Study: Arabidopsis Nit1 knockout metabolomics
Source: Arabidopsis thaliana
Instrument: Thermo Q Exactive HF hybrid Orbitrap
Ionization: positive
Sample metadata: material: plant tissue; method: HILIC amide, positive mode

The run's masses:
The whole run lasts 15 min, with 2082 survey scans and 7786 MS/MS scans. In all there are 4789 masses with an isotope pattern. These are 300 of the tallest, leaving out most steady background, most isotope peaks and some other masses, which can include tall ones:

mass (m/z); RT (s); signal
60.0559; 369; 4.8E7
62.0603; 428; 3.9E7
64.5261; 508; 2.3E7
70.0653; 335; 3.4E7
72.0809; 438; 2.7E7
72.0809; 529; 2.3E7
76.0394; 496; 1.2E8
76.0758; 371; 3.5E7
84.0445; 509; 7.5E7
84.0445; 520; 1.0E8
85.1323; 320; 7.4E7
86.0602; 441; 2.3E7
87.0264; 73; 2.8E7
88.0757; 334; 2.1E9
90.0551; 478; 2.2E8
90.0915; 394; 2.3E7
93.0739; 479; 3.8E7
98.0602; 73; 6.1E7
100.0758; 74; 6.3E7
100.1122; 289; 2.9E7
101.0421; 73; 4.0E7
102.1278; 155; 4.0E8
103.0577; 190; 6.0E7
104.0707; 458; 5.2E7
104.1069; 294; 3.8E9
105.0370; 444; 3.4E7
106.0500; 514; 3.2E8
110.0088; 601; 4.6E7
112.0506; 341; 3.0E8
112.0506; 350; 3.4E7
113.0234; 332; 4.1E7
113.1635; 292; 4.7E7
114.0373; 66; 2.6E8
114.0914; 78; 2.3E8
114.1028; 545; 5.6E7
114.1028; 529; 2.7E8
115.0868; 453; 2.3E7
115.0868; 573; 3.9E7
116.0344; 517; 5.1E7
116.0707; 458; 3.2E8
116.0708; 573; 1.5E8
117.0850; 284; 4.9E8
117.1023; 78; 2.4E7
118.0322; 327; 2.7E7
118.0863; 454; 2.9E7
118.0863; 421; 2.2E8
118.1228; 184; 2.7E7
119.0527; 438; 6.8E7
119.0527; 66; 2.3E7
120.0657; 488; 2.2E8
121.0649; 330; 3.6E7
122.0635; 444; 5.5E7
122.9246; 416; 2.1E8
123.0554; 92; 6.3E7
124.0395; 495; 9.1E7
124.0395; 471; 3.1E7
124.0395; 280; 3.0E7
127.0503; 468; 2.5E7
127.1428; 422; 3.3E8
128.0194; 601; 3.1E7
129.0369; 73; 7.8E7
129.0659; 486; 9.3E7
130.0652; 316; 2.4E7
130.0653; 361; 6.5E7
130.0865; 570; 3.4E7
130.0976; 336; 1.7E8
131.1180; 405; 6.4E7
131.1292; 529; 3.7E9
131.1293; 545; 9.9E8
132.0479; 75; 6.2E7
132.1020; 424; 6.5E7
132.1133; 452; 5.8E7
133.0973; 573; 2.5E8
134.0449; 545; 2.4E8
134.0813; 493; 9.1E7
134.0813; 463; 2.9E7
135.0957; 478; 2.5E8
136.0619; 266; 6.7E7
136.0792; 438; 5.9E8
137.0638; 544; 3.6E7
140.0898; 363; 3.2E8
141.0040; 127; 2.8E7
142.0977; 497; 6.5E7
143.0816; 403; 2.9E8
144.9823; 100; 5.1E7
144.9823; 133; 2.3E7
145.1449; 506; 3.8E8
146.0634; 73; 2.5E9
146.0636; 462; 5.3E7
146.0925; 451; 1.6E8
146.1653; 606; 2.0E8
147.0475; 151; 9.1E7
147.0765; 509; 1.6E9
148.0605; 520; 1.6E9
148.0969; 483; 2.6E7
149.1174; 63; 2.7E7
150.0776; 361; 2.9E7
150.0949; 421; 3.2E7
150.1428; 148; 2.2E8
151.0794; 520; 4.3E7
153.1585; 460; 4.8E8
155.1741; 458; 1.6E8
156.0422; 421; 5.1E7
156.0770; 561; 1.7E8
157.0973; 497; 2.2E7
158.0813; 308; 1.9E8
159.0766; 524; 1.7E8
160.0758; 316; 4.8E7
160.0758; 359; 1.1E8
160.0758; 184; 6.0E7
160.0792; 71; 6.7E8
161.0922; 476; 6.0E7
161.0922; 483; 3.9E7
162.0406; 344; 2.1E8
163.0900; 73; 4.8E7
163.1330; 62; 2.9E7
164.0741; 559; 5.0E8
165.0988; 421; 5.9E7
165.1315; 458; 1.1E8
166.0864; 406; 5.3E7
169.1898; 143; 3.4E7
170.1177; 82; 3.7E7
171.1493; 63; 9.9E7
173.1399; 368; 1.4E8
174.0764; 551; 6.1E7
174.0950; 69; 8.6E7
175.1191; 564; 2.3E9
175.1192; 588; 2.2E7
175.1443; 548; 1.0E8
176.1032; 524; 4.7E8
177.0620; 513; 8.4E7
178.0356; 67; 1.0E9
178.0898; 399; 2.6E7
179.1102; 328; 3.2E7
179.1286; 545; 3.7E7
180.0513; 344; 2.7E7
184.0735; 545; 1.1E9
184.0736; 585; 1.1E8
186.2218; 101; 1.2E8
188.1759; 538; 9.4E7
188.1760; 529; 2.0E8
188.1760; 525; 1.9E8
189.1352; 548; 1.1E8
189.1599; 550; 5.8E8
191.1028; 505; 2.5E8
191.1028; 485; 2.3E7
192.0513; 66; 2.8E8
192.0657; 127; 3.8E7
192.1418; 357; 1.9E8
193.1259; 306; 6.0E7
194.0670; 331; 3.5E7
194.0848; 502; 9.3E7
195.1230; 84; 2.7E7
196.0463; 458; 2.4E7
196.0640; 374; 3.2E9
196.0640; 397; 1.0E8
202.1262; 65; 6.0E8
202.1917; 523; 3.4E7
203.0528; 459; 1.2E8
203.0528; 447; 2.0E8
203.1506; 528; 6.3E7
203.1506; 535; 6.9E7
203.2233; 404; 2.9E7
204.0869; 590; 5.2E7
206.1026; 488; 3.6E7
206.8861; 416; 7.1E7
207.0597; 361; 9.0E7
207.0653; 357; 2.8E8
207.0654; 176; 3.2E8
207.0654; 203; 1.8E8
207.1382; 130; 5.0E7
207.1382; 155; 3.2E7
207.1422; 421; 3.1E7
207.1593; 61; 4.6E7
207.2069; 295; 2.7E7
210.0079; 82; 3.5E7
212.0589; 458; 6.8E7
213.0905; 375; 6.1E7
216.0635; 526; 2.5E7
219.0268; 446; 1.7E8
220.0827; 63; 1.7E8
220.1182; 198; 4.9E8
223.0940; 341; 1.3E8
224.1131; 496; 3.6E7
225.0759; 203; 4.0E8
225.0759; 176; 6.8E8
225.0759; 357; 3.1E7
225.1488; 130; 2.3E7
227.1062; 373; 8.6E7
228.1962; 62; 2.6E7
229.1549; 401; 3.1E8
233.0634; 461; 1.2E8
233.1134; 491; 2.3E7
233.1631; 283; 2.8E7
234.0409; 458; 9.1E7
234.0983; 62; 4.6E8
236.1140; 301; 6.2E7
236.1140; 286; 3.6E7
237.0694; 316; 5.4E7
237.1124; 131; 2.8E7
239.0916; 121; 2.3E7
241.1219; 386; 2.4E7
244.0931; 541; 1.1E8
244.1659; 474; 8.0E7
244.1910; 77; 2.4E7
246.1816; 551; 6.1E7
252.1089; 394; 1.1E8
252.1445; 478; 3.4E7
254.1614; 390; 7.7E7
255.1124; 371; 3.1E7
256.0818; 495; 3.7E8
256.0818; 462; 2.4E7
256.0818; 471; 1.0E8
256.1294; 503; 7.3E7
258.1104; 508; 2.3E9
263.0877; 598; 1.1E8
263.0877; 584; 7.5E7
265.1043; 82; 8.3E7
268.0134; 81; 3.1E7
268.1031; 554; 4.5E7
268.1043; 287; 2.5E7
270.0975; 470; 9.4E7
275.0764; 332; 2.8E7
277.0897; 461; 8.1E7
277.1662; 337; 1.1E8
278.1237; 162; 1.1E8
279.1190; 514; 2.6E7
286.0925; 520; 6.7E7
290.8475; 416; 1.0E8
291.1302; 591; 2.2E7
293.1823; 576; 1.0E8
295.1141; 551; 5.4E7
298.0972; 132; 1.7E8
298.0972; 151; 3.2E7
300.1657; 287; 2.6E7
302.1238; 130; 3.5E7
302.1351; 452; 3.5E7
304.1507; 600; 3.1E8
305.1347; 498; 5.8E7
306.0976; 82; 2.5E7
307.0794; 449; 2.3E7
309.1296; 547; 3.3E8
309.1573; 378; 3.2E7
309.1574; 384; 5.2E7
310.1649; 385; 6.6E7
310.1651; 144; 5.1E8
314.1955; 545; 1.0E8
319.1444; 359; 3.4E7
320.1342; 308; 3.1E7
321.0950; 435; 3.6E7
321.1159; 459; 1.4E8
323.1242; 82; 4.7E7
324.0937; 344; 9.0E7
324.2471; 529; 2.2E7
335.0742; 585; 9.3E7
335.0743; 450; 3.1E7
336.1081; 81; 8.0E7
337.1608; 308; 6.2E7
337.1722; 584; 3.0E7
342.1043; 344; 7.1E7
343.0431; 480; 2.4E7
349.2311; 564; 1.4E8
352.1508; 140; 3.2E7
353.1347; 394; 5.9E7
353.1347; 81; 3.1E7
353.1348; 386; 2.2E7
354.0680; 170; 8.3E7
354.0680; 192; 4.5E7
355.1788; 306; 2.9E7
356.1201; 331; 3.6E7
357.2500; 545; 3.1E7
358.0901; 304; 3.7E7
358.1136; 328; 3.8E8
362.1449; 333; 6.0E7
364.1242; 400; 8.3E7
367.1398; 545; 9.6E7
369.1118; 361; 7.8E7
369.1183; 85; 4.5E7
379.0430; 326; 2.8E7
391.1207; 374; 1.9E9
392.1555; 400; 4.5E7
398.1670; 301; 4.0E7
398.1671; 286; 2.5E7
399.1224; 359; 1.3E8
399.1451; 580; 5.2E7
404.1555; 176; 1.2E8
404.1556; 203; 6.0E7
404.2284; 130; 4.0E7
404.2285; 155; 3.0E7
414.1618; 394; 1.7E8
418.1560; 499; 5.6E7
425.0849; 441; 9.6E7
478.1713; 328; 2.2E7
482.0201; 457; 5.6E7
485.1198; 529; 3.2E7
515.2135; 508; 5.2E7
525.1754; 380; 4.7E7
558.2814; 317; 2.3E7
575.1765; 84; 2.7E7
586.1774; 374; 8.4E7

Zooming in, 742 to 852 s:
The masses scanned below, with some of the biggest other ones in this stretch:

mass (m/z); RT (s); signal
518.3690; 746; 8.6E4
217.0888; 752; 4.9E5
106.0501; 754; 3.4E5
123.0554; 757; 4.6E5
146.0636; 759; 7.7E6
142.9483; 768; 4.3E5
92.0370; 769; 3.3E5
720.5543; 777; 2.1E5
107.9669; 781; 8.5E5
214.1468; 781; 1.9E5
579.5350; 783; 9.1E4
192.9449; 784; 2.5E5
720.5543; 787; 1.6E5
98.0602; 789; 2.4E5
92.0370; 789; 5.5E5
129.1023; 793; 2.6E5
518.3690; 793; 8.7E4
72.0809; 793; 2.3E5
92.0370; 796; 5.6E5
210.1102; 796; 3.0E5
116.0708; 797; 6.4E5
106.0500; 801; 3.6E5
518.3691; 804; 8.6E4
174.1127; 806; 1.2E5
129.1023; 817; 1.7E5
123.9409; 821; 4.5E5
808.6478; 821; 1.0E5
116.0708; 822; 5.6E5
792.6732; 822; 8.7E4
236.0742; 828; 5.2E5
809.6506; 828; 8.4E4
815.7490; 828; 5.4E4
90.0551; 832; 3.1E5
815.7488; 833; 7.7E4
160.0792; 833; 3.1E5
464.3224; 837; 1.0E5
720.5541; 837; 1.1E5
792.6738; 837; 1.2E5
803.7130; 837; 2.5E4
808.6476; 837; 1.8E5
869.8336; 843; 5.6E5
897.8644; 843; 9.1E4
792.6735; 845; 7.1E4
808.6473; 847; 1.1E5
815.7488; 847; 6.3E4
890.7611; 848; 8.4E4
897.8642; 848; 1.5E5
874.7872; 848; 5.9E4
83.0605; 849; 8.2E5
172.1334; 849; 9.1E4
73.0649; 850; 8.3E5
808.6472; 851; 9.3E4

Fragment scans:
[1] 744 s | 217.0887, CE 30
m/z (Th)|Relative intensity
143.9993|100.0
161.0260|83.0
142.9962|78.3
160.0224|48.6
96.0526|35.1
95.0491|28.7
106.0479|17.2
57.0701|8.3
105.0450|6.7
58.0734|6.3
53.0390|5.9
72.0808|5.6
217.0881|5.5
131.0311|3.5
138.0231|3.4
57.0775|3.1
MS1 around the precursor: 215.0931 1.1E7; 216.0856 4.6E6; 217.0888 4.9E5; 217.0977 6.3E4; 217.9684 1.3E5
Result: Likely magnesium adduct ion: MgC4H16N3O4Na+.

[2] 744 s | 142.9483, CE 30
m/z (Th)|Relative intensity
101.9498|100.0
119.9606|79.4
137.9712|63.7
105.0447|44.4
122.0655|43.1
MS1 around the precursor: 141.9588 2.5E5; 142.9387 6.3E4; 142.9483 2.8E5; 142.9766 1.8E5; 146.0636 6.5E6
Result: Reads as inorganic or metal-containing ion. The spectrum may be mixed.

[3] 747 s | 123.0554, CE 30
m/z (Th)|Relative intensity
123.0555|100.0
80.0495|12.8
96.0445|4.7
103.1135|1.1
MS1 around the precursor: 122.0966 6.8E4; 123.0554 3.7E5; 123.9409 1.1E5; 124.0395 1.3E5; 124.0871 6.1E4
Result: Tentatively Nicotinamide, NC(=O)c1cccnc1 or a related isomer (C6H6N2O, [M+H]+).
Chance of each structure for C6H6N2O [M+H]+:
- Nicotinamide, NC(=O)c1cccnc1: 0.48
- Isonicotinamide, NC(=O)c1ccncc1: 0.20
- none of these: 0.32
Peaks:
- 80.0495 = C5H6N+ (loss of HNCO)
- 96.0445 = C5H6NO+ (loss of HCN)
- 123.0555 = precursor

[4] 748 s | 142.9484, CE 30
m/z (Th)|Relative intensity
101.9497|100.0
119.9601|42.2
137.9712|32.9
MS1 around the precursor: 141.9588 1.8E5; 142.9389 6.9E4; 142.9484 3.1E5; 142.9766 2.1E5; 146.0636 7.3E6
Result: Reads as inorganic or metal-containing ion. The spectrum may be mixed.

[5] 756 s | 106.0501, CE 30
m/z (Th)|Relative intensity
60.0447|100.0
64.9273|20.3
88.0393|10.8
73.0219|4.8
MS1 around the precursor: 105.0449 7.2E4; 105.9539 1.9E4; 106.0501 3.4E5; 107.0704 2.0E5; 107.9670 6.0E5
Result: [M+H]+ of C3H7NO3; best candidate, uncertain: SERINE, NC(CO)C(=O)O. Class: Carboxylic acids and derivatives.
Chance of each structure for C3H7NO3 [M+H]+:
- SERINE, NC(CO)C(=O)O: 0.62
- none of these: 0.38
Peaks:
- 60.0447 = C2H6NO+ (loss of CH2O2)
- 88.0393 = C3H6NO2+ (loss of H2O)

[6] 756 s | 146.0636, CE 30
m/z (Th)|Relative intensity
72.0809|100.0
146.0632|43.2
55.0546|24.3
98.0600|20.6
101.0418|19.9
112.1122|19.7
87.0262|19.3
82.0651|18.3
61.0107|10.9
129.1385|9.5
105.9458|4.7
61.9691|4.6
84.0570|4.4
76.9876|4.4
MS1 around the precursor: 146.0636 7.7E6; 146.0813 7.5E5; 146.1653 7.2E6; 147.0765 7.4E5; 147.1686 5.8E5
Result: C6H12NOS+; most likely C6H11NOS as [M+H]+. No structure assigned. Class: Sulfoxides. The spectrum may be mixed.
Chance of each structure for C6H11NOS [M+H]+:
- 5-methylsulfinylpentyl nitrile, C[S+]([O-])CCCCC#N: 0.53
- none of these: 0.47
Peaks:
- 55.0546 = C4H7+ (loss of C2H5NOS)
- 61.0107 = C2H5S+ (loss of C4H7NO)
- 72.0809 = C4H10N+ (loss of C2H2OS)
- 82.0651 = C5H8N+ (loss of CH4OS)
- 87.0262 = C4H7S+ (loss of C2H5NO)
- 98.0600 = C5H8NO+ (loss of CH4S)
- 101.0418 = C5H9S+ (loss of CH3NO)
- 146.0632 = precursor

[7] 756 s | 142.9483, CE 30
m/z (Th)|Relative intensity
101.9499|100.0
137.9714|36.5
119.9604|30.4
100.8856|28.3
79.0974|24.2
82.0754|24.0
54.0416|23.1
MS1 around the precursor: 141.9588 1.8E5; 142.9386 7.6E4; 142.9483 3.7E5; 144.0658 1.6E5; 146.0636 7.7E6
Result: Reads as inorganic or metal-containing ion. A better scan would help confirm this.

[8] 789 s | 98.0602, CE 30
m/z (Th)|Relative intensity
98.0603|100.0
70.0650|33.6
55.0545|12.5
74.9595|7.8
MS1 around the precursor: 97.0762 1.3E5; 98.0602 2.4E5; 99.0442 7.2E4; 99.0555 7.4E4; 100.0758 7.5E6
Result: C5H8NO+; most likely C5H7NO as [M+H]+. No structure assigned.
Chance of each structure:
- Proline, O=C(O)C1CCCN1 as [M+H-H2O]+: 0.08
- 3-prop-2-enylaziridin-2-one, C=CCC1NC1=O as [M+H]+: 0.03
- none of these: 0.89
Peaks:
- 55.0545 = C4H7+ (loss of HNCO)
- 70.0650 = C4H8N+ (loss of CO)
- 98.0603 = precursor

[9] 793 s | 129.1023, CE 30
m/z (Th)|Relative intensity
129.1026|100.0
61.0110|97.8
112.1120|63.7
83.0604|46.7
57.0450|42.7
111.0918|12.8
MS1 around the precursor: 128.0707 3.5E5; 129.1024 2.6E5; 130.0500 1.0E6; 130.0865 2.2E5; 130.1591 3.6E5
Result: C6H13N2O+; most likely C6H12N2O as [M+H]+. No structure assigned. The spectrum may be mixed.

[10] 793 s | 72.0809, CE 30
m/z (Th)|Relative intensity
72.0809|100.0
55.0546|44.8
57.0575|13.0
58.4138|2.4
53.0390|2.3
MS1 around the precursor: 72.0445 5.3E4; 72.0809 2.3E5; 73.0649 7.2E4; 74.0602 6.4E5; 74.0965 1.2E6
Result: Ion formula C4H10N+; adduct and structure open. May be an in-source fragment.
Peaks:
- 55.0546 = C4H7+ (loss of NH3)
- 72.0809 = precursor

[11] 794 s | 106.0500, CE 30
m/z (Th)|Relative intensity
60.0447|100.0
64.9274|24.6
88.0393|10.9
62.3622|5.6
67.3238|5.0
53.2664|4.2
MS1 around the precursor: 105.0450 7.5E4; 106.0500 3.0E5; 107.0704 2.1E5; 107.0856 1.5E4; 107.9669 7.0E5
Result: [M+H]+ of C3H7NO3; best candidate, uncertain: SERINE, NC(CO)C(=O)O.
Chance of each structure for C3H7NO3 [M+H]+:
- SERINE, NC(CO)C(=O)O: 0.62
- none of these: 0.38
Peaks:
- 60.0447 = C2H6NO+ (loss of CH2O2)
- 88.0393 = C3H6NO2+ (loss of H2O)

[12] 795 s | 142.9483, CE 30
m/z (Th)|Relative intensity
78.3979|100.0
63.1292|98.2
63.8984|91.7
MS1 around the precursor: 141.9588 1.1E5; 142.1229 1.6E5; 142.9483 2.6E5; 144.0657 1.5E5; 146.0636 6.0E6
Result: Reads as inorganic or metal-containing ion. A better scan would help confirm this.

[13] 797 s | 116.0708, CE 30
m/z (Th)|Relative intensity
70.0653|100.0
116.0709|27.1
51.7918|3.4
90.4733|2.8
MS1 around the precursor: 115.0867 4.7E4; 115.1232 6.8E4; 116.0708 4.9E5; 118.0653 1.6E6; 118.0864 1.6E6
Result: C5H10NO2+; most likely C5H9NO2 as [M+H]+. No structure assigned. Class: Carboxylic acids and derivatives. A better scan would help confirm this.
Chance of each structure for C5H9NO2 [M+H]+:
- Proline, O=C(O)C1CCCN1: 0.32
- none of these: 0.68
Peaks:
- 70.0653 = C4H8N+ (loss of CH2O2)
- 116.0709 = precursor

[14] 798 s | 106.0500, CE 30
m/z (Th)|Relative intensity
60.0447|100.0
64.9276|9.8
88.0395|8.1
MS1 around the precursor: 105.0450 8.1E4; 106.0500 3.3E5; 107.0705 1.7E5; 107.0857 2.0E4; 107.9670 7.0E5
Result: [M+H]+ of C3H7NO3; best candidate, uncertain: SERINE, NC(CO)C(=O)O. Class: Carboxylic acids and derivatives.
Chance of each structure for C3H7NO3 [M+H]+:
- SERINE, NC(CO)C(=O)O: 0.62
- none of these: 0.38
Peaks:
- 60.0447 = C2H6NO+ (loss of CH2O2)
- 88.0395 = C3H6NO2+ (loss of H2O)

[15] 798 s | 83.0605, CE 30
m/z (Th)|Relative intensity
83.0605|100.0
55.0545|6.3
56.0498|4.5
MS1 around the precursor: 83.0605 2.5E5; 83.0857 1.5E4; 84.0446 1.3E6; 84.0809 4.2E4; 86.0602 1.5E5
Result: C4H7N2+; most likely C4H6N2 as [M+H]+. No structure assigned.

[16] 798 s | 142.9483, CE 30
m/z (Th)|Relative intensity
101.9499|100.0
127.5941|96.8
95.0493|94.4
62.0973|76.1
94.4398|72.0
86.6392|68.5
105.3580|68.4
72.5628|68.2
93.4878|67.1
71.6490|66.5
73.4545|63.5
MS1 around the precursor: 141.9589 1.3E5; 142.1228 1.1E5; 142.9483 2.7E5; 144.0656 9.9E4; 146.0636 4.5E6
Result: Reads as inorganic or metal-containing ion. A better scan would help confirm this.

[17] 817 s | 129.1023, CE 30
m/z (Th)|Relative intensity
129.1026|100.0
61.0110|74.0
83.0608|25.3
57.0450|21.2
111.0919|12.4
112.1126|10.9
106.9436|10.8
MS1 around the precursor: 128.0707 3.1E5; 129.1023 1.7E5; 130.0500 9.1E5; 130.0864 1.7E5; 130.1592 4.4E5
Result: C6H13N2O+; most likely C6H12N2O as [M+H]+. No structure assigned. The spectrum may be mixed.

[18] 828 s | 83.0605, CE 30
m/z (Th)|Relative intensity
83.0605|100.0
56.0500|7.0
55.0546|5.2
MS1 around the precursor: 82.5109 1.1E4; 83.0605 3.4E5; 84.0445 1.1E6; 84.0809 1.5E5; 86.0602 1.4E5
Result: C4H7N2+; most likely C4H6N2 as [M+H]+. No structure assigned.
Chance of each structure for C4H6N2 [M+H]+:
- Fomepizole, Cc1cn[nH]c1: 0.21
- 4-methylimidazole, Cc1cnc[nH]1: 0.05
- N-methylpyrazole, Cn1cccn1: 0.04
- 5-methyl-1H-pyrazole, Cc1ccn[nH]1: 0.03
- 1-Methylimidazole, Cn1ccnc1: 0.03
- none of these: 0.64
Peaks:
- 56.0500 = C3H6N+ (loss of HCN)
- 83.0605 = precursor

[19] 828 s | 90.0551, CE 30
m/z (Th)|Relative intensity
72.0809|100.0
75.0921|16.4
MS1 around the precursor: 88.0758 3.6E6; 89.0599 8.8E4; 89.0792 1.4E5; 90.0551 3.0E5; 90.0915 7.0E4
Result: Ion formula C3H8NO2+; adduct and structure open. A better scan would help confirm this. Some main peaks are unassigned, so the spectrum may be mixed.

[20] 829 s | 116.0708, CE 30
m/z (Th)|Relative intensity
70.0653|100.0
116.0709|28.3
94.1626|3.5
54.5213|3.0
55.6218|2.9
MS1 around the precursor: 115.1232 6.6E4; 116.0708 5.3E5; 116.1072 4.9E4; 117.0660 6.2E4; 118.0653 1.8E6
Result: Likely Proline, O=C(O)C1CCCN1 (C5H9NO2, [M+H]+). Class: Carboxylic acids and derivatives. A better scan would help confirm this.
Chance of each structure for C5H9NO2 [M+H]+:
- Proline, O=C(O)C1CCCN1: 0.84
- none of these: 0.16
Peaks:
- 70.0653 = C4H8N+ pyrrolinium (proline/pyrrolidine immonium)
- 116.0709 = precursor

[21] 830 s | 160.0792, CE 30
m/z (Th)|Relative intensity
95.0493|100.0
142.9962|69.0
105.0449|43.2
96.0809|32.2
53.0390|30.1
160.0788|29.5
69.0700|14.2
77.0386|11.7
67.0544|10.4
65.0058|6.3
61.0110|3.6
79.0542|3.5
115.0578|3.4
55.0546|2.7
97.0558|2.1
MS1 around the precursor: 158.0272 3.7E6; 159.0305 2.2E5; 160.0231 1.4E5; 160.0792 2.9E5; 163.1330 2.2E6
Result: [M+H]+ of C7H13NOS; best candidate, uncertain: 6-methylsulfinylhexanenitrile, C[S+]([O-])CCCCCC#N.
Chance of each structure for C7H13NOS [M+H]+:
- 6-methylsulfinylhexanenitrile, C[S+]([O-])CCCCCC#N: 0.52
- 6-(methylthio)hexanenitrile oxide, CSCCCCCC#[N+][O-]: 0.07
- none of these: 0.41
Peaks:
- 53.0390 = C4H5+
- 65.0058 = CH5OS+ (loss of C6H9N)
- 67.0544 = C5H7+ (loss of C2H7NOS)
- 69.0700 = C5H9+ (loss of C2H5NOS)
- 77.0386 = C6H5+
- 95.0493 = C6H7O+
- 96.0809 = C6H10N+ (loss of CH4OS)
- 160.0788 = precursor

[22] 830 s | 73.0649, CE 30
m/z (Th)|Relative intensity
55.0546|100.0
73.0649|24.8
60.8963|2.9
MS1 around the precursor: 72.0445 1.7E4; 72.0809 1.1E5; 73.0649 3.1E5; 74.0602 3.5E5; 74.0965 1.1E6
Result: Ion formula C4H9O+; adduct and structure open.
Chance of each structure for C4H8O [M+H]+:
- 2-methylpropanal, CC(C)C=O: 0.14
- Butanone, CCC(C)=O: 0.08
- Butanal, CCCC=O: 0.04
- none of these: 0.74
Peaks:
- 55.0546 = C4H7+ (loss of H2O)
- 73.0649 = precursor

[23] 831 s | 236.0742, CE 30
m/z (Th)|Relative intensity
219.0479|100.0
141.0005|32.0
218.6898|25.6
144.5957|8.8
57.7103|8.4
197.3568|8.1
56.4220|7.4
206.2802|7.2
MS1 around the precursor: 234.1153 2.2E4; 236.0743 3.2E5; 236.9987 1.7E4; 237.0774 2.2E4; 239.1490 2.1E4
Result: Diphenylsulfone, O=S(=O)(c1ccccc1)c1ccccc1; C12H10O2S, [M+NH4]+. No standard was run.
Chance of each structure for C12H10O2S [M+NH4]+:
- Diphenylsulfone, O=S(=O)(c1ccccc1)c1ccccc1: 0.95
- none of these: 0.05
Peaks:
- 141.0005 = C6H5O2S+ (*S(=O)(=O)c1ccccc1)
- 219.0479 = C12H11O2S+ (loss of NH3)

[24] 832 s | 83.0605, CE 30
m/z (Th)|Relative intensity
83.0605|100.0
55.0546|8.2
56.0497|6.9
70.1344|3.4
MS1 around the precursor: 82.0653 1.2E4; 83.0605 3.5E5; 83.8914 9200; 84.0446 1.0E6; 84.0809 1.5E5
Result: C4H7N2+; most likely C4H6N2 as [M+H]+. No structure assigned.

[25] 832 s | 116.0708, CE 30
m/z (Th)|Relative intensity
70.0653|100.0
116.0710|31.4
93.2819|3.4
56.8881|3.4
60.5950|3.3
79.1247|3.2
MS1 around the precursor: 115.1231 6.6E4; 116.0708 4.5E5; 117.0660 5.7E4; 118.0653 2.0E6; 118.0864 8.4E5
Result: C5H10NO2+; most likely C5H9NO2 as [M+H]+. No structure assigned. Class: Carboxylic acids and derivatives. A better scan would help confirm this.
Chance of each structure for C5H9NO2 [M+H]+:
- Proline, O=C(O)C1CCCN1: 0.32
- none of these: 0.68
Peaks:
- 70.0653 = C4H8N+ (loss of CH2O2)
- 116.0710 = precursor

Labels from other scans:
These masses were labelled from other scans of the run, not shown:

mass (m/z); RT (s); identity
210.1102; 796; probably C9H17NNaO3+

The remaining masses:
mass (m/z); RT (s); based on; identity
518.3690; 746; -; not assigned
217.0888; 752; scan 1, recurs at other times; probably a magnesium adduct ion (perhaps background, or a peak's tail)
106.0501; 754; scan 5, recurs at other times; tentatively SERINE, C3H7NO3 [M+H]+ (perhaps background, or a peak's tail)
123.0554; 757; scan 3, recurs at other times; tentatively Nicotinamide or an isomer, C6H6N2O [M+H]+ (perhaps background, or a peak's tail)
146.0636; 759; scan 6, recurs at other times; probably C6H11NOS [M+H]+ (the spectrum may be mixed) (perhaps background, or a peak's tail)
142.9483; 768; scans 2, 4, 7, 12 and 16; probably an inorganic or metal-containing ion
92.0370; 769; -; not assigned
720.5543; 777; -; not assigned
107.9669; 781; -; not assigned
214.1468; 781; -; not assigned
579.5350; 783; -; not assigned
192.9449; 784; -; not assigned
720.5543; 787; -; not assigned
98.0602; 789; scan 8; probably C5H7NO [M+H]+
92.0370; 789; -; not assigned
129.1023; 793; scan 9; probably C6H12N2O [M+H]+ (the spectrum may be mixed)
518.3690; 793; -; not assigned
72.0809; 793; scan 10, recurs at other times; C4H10N+ (perhaps background, or a peak's tail)
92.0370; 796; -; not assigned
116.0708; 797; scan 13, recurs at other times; probably C5H9NO2 [M+H]+ (perhaps background, or a peak's tail)
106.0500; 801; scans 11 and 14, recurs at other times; tentatively SERINE, C3H7NO3 [M+H]+ (perhaps background, or a peak's tail)
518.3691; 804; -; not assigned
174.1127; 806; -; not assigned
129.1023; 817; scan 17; probably C6H12N2O [M+H]+ (the spectrum may be mixed)
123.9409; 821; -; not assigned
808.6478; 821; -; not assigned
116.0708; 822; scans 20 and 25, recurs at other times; likely Proline, C5H9NO2 [M+H]+ (perhaps background, or a peak's tail)
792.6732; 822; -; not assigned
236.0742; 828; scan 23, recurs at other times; Diphenylsulfone, C12H10O2S [M+NH4]+, usually a lab contaminant (perhaps background, or a peak's tail)
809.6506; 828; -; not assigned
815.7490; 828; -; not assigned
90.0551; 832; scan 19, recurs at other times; probably C3H8NO2+ (the spectrum may be mixed) (perhaps background, or a peak's tail)
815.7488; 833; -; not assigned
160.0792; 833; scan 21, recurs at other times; tentatively 6-methylsulfinylhexanenitrile, C7H13NOS [M+H]+ (perhaps background, or a peak's tail)
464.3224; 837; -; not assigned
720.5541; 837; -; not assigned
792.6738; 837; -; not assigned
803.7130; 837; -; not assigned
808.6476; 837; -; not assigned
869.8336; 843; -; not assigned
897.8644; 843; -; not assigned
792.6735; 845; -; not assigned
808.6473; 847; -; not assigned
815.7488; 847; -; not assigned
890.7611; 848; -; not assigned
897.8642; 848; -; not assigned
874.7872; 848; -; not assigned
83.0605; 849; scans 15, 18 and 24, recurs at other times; probably C4H6N2 [M+H]+ (perhaps background, or a peak's tail)
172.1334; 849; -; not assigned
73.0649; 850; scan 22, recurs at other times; C4H9O+ (perhaps background, or a peak's tail)
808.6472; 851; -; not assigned